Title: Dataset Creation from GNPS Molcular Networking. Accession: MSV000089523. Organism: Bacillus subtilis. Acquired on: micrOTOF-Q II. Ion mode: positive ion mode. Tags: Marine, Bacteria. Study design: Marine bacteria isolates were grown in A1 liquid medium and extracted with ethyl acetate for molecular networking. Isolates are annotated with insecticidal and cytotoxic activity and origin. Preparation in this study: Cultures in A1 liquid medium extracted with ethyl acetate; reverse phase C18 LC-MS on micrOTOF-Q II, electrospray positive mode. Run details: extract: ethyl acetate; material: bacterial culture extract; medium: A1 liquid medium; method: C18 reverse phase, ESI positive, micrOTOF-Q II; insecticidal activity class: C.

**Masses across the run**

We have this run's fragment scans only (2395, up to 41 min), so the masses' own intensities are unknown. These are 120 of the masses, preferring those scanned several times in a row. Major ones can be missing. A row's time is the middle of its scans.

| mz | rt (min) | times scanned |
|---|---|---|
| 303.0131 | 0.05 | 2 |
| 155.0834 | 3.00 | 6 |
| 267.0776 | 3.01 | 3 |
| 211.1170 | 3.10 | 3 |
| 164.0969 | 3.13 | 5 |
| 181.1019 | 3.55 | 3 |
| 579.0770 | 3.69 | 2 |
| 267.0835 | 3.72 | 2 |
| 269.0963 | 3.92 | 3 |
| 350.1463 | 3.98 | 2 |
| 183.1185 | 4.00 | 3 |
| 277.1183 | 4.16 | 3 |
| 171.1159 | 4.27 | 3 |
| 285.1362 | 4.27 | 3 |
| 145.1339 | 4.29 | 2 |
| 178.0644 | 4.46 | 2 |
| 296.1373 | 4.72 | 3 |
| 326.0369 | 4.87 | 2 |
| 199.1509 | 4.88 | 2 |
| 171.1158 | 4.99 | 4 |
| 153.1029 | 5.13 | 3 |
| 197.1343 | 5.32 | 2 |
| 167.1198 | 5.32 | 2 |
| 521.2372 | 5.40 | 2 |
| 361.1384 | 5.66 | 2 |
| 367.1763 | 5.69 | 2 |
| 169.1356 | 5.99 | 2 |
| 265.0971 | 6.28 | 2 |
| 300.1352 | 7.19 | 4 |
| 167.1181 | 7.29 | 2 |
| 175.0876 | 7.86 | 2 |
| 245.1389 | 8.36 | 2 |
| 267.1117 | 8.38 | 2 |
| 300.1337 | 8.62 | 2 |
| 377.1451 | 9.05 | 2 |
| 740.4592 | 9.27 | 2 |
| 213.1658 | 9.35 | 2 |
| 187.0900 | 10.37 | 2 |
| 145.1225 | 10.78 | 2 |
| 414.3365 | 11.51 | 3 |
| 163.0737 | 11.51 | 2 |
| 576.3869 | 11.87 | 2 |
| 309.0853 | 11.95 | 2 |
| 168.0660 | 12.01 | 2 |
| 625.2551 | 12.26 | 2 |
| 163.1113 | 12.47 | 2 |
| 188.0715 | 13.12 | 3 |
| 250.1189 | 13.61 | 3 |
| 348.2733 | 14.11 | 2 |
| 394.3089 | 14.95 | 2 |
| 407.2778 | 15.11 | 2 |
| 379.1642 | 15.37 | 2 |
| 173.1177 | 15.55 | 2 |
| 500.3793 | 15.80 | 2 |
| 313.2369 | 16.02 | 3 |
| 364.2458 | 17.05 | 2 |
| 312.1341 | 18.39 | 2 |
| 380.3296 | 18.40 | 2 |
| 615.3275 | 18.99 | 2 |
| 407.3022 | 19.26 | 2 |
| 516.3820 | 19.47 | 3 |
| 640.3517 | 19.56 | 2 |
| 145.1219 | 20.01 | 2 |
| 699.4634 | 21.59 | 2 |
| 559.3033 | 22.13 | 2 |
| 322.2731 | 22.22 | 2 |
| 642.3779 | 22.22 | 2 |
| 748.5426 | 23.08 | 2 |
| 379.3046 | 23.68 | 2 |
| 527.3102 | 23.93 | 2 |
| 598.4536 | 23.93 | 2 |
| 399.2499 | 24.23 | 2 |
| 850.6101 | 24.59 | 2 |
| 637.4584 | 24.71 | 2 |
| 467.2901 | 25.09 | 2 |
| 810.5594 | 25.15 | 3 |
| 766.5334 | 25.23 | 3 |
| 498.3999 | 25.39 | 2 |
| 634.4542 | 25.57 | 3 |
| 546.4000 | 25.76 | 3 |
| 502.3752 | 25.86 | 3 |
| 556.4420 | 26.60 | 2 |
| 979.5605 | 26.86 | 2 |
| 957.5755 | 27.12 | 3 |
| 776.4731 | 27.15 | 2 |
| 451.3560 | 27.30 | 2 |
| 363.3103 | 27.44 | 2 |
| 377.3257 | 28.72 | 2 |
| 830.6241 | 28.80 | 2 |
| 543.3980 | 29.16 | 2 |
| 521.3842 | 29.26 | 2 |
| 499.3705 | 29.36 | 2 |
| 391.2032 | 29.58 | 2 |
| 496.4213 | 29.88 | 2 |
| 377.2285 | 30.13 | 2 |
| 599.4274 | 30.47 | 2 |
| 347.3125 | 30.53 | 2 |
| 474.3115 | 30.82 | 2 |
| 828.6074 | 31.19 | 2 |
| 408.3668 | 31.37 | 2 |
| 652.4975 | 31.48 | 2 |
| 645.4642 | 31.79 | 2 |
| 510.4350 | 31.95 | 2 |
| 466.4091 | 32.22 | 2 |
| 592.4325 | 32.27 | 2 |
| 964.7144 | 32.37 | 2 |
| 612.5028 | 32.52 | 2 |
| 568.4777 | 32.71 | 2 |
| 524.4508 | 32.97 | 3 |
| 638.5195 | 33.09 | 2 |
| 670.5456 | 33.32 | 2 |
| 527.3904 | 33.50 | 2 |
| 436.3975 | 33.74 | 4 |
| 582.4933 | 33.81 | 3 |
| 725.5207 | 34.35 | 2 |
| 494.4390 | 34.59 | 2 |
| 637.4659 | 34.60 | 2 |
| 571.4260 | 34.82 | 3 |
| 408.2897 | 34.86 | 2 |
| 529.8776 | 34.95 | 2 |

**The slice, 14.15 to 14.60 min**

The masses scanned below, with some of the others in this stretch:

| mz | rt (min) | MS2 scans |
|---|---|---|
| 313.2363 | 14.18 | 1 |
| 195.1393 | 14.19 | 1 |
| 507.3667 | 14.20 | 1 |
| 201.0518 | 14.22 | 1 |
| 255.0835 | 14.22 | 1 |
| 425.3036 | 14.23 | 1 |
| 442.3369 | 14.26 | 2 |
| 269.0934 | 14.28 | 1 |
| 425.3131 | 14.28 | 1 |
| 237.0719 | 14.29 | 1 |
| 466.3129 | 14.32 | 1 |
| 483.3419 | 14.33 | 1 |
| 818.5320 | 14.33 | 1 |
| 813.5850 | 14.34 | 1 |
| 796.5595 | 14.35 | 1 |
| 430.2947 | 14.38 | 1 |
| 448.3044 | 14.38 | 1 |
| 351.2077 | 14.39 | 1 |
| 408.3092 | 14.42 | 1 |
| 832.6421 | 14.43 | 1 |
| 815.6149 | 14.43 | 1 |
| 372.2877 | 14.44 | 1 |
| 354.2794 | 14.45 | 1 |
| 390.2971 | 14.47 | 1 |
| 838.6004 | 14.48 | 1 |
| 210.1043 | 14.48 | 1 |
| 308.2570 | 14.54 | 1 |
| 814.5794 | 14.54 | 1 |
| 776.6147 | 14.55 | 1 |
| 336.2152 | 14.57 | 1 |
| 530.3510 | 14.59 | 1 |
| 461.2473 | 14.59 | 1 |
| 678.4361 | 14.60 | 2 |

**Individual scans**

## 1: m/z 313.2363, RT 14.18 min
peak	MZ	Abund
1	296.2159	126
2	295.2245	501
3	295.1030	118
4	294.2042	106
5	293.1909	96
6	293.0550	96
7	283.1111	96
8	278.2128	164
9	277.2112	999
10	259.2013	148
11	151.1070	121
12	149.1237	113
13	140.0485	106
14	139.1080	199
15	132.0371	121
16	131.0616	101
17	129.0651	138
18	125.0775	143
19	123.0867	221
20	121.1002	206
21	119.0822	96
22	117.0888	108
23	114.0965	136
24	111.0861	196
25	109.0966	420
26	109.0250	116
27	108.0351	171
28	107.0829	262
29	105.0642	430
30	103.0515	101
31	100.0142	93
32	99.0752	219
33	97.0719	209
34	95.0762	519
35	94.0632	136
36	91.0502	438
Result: Ion formula probably C18H33O4+. Possibly formed in the source. Much of the strong signal is not assigned to this ion.

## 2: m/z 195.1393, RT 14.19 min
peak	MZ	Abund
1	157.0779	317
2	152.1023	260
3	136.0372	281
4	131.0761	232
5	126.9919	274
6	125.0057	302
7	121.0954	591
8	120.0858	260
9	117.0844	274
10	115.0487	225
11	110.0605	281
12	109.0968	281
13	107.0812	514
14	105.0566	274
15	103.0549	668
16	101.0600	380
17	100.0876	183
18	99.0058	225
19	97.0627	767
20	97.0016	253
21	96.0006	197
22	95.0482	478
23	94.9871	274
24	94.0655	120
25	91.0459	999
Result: No confident formula. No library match.

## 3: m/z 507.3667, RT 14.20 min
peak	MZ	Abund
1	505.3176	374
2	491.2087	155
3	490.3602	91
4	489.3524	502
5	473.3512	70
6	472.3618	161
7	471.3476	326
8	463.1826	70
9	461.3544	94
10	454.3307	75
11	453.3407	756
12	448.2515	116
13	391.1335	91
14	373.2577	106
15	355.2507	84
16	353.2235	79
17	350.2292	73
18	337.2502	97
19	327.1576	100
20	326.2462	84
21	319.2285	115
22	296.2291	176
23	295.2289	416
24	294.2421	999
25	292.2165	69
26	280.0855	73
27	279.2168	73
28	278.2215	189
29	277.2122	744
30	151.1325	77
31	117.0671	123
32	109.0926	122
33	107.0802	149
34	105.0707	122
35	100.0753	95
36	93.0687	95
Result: Ion formula probably C30H51O6+.

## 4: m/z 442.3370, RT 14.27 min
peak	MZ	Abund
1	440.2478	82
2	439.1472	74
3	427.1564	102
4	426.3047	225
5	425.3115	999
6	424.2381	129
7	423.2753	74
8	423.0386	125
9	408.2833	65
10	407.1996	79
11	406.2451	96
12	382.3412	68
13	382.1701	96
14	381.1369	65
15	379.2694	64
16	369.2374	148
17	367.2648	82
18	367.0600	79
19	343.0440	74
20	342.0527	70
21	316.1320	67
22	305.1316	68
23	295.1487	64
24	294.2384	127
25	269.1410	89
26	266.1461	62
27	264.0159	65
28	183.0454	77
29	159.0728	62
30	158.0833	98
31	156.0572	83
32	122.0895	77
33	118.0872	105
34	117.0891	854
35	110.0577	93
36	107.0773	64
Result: By mass alone: 118.0872 C5H12NO2+. No confident formula. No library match.

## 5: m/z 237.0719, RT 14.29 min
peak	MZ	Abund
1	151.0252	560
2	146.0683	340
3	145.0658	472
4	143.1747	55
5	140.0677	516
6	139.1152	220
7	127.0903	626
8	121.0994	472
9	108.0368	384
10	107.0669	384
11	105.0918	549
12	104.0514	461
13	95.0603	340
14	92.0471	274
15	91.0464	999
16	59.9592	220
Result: No confident formula. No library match.

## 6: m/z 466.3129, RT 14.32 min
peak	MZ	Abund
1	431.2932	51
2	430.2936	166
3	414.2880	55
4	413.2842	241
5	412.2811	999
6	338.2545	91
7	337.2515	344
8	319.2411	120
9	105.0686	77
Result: Tentatively glycocholic acid, CC(CCC(=O)NCC(=O)O)C1CCC2C3C(O)CC4CC(O)CCC4(C)C3CC(O)C12C (C26H43NO6, [M+H]+). Estimated probability 0.58. Class: Steroids and steroid derivatives.
Annotated peaks:
105.0686 C8H9+
319.2411 C24H31+
337.2515 C24H33O+
412.2811 C26H38NO3+ (3 H2O lost)
430.2936 C26H40NO4+ (2 H2O lost)
Candidates for C26H43NO6 [M+H]+, with the chance of each:
glycocholic acid, CC(CCC(=O)NCC(=O)O)C1CCC2C3C(O)CC4CC(O)CCC4(C)C3CC(O)C12C (0.58)
CC(CCC(=O)NCC(=O)O)C1CCC2C3(O)CCC4CC(O)CCC4(C)C3CC(O)C12C (0.12)
not listed (0.30)

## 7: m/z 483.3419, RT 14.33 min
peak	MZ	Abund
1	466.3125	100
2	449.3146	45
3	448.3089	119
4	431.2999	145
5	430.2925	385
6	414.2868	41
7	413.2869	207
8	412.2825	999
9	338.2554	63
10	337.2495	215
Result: Appears at about the same time as scan 6, and together they fit one molecule, C26H43NO6, as [M+H]+ there and [M+NH4]+ here. [M+NH4]+ of C26H43NO6: glycocholic acid, CC(CCC(=O)NCC(=O)O)C1CCC2C3C(O)CC4CC(O)CCC4(C)C3CC(O)C12C, or an isomer much like it. Estimated probability 1.00. Class: Steroids and steroid derivatives.
Annotated peaks:
412.2825 C26H38NO3+
430.2925 C26H40NO4+ (2 H2O + NH3 lost)
466.3125 C26H44NO6+ (NH3 lost)
Candidates for C26H43NO6 [M+NH4]+, with the chance of each:
glycocholic acid, CC(CCC(=O)NCC(=O)O)C1CCC2C3C(O)CC4CC(O)CCC4(C)C3CC(O)C12C (0.36)
CC(CCC(=O)NCC(=O)O)C1CCC2C3(O)CCC4CC(O)CCC4(C)C3CC(O)C12C (0.15)
glycohyocholic acid, CC(CCC(=O)NCC(=O)O)C1CCC2C3C(O)C(O)C4CC(O)CCC4(C)C3CCC12C (0.13)
CC(CCC(=O)NCC(=O)O)C1CCC2C3CC(O)C4CC(O)CCC4(C)C3CC(O)C12C (0.12)
not listed (0.24)

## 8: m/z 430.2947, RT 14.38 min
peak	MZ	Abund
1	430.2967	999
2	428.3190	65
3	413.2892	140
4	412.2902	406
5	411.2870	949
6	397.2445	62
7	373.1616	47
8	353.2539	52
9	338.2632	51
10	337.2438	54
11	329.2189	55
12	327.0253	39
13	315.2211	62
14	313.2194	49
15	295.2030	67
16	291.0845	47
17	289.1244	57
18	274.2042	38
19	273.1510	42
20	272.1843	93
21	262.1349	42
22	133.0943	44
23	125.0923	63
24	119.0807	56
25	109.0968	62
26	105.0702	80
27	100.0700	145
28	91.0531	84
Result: Ion formula C24H41NNaO4+; adduct and structure open. Another ion of the same compound would help confirm this.

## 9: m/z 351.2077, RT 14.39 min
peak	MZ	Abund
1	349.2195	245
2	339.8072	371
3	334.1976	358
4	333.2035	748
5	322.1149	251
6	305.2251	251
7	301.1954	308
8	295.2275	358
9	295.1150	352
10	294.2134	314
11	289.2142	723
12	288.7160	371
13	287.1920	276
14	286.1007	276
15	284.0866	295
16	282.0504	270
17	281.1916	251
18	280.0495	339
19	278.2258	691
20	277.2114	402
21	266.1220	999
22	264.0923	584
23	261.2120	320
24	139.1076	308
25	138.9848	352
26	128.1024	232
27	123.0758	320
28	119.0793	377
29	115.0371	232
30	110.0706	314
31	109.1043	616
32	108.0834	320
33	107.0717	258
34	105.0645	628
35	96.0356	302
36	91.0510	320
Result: Losses from the precursor: CH2O2 + H2O to 287.1920. By mass alone: 119.0793 C4H11N2O2+. No confident formula. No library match.

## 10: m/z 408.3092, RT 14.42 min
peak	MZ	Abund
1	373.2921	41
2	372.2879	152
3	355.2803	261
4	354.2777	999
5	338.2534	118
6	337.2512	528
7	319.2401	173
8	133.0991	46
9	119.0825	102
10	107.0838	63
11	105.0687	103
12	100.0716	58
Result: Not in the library, but it fragments like a known compound (CC(CCC(=O)OCCN)C1CCC2C3C(O)CC4CC(O)CCC4(C)C3CC(O)C12C) offset by -44.0262 = -C2H4O. Formula C24H41NO4, [M+H]+. The scaffold is a hypothesis.
Annotated peaks:
105.0687 C8H9+
107.0838 C8H11+
133.0991 C10H13+
354.2777 C24H36NO+ (3 H2O lost)
372.2879 C24H38NO2+ (2 H2O lost)

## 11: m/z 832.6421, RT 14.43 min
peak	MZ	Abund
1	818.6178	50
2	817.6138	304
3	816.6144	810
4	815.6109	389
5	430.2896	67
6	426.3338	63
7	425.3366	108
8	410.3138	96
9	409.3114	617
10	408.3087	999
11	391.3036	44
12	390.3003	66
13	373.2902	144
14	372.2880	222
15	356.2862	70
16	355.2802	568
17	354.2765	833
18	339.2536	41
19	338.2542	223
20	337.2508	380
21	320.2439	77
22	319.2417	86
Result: Elutes with scan 10, and together they fit one molecule, C24H41NO4, as [M+H]+ there and [2M+NH4]+ here. The ion is then C48H86N3O8+.
Annotated peaks:
319.2417 C24H31+
337.2508 C24H33O+
355.2802 C21H39O4+
390.3003 C24H40NO3+
391.3036 C21H43O6+
815.6109 C48H83N2O8+ (NH3 lost)

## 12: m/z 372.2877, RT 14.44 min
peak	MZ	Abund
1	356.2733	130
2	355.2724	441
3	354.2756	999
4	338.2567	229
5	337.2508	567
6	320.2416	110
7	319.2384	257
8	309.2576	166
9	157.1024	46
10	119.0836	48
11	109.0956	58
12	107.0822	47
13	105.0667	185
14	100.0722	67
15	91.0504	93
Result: Appears at about the same time as scan 10, and together they fit one molecule, C24H41NO4, as [M+H]+ there and [M+H-2H2O]+ here. That would make the ion C24H38NO2+.
Annotated peaks:
119.0836 C9H11+
309.2576 C23H33+ (CH5NO2 lost)
319.2384 C24H31+ (2 H2O + NH3 lost)
337.2508 C24H33O+ (H2O + NH3 lost)
354.2756 C24H36NO+ (H2O lost)
Candidates, with the chance of each:
CC(CCC(N)=O)C1CCC2C3C(O)CC4CC(O)CCC4(C)C3CC(O)C12C as [M+H-2H2O]+ (0.19)
CC(CCC(N)=O)C1CCC2=C3CCC4CC(O)CCC4(C)C3CC(O)C21C as [M+H-H2O]+ (0.16)
CC(CCC(N)=O)C1CCC2C3C(=O)CC4CC(O)CCC4(C)C3CCC12C as [M+H-H2O]+ (0.05)
not listed (0.60)

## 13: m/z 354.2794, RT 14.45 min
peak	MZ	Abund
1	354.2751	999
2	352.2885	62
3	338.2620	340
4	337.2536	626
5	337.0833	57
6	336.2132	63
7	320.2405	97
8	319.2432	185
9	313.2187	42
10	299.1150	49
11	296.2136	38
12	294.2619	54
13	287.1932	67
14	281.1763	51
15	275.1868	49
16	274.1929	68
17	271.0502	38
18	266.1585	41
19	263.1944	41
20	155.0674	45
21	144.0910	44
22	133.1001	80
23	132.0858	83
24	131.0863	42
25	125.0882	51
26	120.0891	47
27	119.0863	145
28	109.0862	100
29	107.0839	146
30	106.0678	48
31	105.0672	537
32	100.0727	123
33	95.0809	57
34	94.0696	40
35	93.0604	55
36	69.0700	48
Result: Ion formula probably C24H36NO+. Estimated probability 0.57.
Annotated peaks:
69.0700 C5H9+
107.0839 C8H11+
119.0863 C9H11+
131.0863 C10H11+
133.1001 C10H13+
319.2432 C24H31+ (H2O + NH3 lost)
337.2536 C24H33O+ (NH3 lost)
354.2751 C24H36NO+ precursor

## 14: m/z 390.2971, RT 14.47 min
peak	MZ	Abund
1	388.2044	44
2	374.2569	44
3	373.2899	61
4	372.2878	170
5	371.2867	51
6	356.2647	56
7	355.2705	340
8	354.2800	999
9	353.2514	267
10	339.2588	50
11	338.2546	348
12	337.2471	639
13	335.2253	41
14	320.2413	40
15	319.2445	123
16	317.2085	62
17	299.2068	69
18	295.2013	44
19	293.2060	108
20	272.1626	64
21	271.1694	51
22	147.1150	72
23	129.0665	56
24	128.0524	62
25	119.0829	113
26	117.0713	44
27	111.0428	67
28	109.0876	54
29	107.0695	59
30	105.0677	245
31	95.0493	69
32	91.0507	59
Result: Ion formula probably C24H40NO3+. Much of the strong signal is not assigned to this ion.

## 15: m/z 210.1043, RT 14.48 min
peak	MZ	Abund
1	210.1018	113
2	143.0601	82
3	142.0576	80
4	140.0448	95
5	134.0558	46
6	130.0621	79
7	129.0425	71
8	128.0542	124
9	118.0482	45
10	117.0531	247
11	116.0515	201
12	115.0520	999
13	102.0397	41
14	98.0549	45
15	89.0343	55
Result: Ion formula probably C13H12N3+. This spectrum alone may not be enough to confirm it. Estimated probability 0.64.
Annotated peaks:
115.0520 C9H7+ (C4H5N3 lost)
129.0425 C8H5N2+ (C5H7N lost)
143.0601 C9H7N2+ (C4H5N lost)
210.1018 C13H12N3+ precursor

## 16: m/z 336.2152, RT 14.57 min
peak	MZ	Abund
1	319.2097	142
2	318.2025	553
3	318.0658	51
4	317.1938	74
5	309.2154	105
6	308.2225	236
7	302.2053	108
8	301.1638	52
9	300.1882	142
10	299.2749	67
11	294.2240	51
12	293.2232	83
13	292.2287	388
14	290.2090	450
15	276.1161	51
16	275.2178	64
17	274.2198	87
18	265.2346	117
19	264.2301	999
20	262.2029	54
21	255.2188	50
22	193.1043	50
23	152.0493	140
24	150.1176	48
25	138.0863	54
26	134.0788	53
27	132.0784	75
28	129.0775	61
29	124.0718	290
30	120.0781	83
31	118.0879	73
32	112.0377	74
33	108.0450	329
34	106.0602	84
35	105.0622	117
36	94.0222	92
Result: Losses from the precursor: H2O to 318.2025, CH2O2 to 290.2090. Ranked ion formulas (unconfirmed): C19H30NO4+, score 0.86. The first would be C19H29NO4 as [M+H]+. Under C19H30NO4+: assigned product ions: 318.2025 C19H28NO3+, 308.2225 C18H30NO3+, 292.2287 C18H30NO2+, 290.2090 C18H28NO2+, 264.2301 C17H30NO+, 152.0493 C11H6N+, 134.0788 C5H12NO3+, 132.0784 C9H10N+, 112.0377 C5H6NO2+, 108.0450 C6H6NO+. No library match.

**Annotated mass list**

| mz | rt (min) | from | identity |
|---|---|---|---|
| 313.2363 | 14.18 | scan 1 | tentatively C18H33O4+ (the spectrum may be mixed) |
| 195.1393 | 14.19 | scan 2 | unlabelled |
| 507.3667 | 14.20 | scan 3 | tentatively C30H51O6+ |
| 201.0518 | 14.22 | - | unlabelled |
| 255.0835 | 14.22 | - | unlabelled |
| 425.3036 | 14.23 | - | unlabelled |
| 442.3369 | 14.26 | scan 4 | unlabelled |
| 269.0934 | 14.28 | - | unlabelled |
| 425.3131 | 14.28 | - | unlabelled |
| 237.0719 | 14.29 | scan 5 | unlabelled |
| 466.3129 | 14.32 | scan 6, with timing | probably [M+H]+ of the molecule that gives 483.3419 (glycocholic acid or an isomer) |
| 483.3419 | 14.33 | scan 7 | glycocholic acid or an isomer, C26H43NO6 [M+NH4]+ |
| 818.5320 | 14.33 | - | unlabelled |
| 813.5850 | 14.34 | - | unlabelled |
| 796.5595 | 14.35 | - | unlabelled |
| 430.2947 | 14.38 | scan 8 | probably C24H41NNaO4+ |
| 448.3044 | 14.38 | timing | probably [M+H-H2O]+ of the molecule that gives 483.3419 (glycocholic acid or an isomer) |
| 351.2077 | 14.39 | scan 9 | unlabelled |
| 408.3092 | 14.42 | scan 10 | probably C24H41NO4 [M+H]+ |
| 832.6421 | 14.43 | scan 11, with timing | probably [2M+NH4]+ of the molecule that gives 408.3092 (C24H41NO4) |
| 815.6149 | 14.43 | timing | probably [2M+H]+ of the molecule that gives 408.3092 (C24H41NO4) |
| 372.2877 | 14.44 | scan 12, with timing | probably [M+H-2H2O]+ of the molecule that gives 408.3092 (C24H41NO4) |
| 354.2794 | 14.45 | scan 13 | tentatively C24H36NO+ |
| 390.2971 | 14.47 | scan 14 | tentatively C24H40NO3+ (the spectrum may be mixed) |
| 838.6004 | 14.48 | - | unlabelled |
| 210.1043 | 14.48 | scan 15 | tentatively C13H12N3+ |
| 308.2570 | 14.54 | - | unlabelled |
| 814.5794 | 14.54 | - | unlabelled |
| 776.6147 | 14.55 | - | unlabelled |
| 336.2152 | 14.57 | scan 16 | unlabelled |
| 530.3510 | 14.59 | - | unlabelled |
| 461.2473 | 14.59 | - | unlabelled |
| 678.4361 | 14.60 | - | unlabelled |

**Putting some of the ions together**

- At 14.33 min, 3 masses probably come from one molecule, glycocholic acid or an isomer (C26H43NO6): 483.3419 [M+NH4]+, 466.3129 [M+H]+ and 448.3044 [M+H-H2O]+.
- At 14.42 min, 4 masses probably come from one molecule, C24H41NO4: 408.3092 [M+H]+, 372.2877 [M+H-2H2O]+, 815.6149 [2M+H]+ and 832.6421 [2M+NH4]+.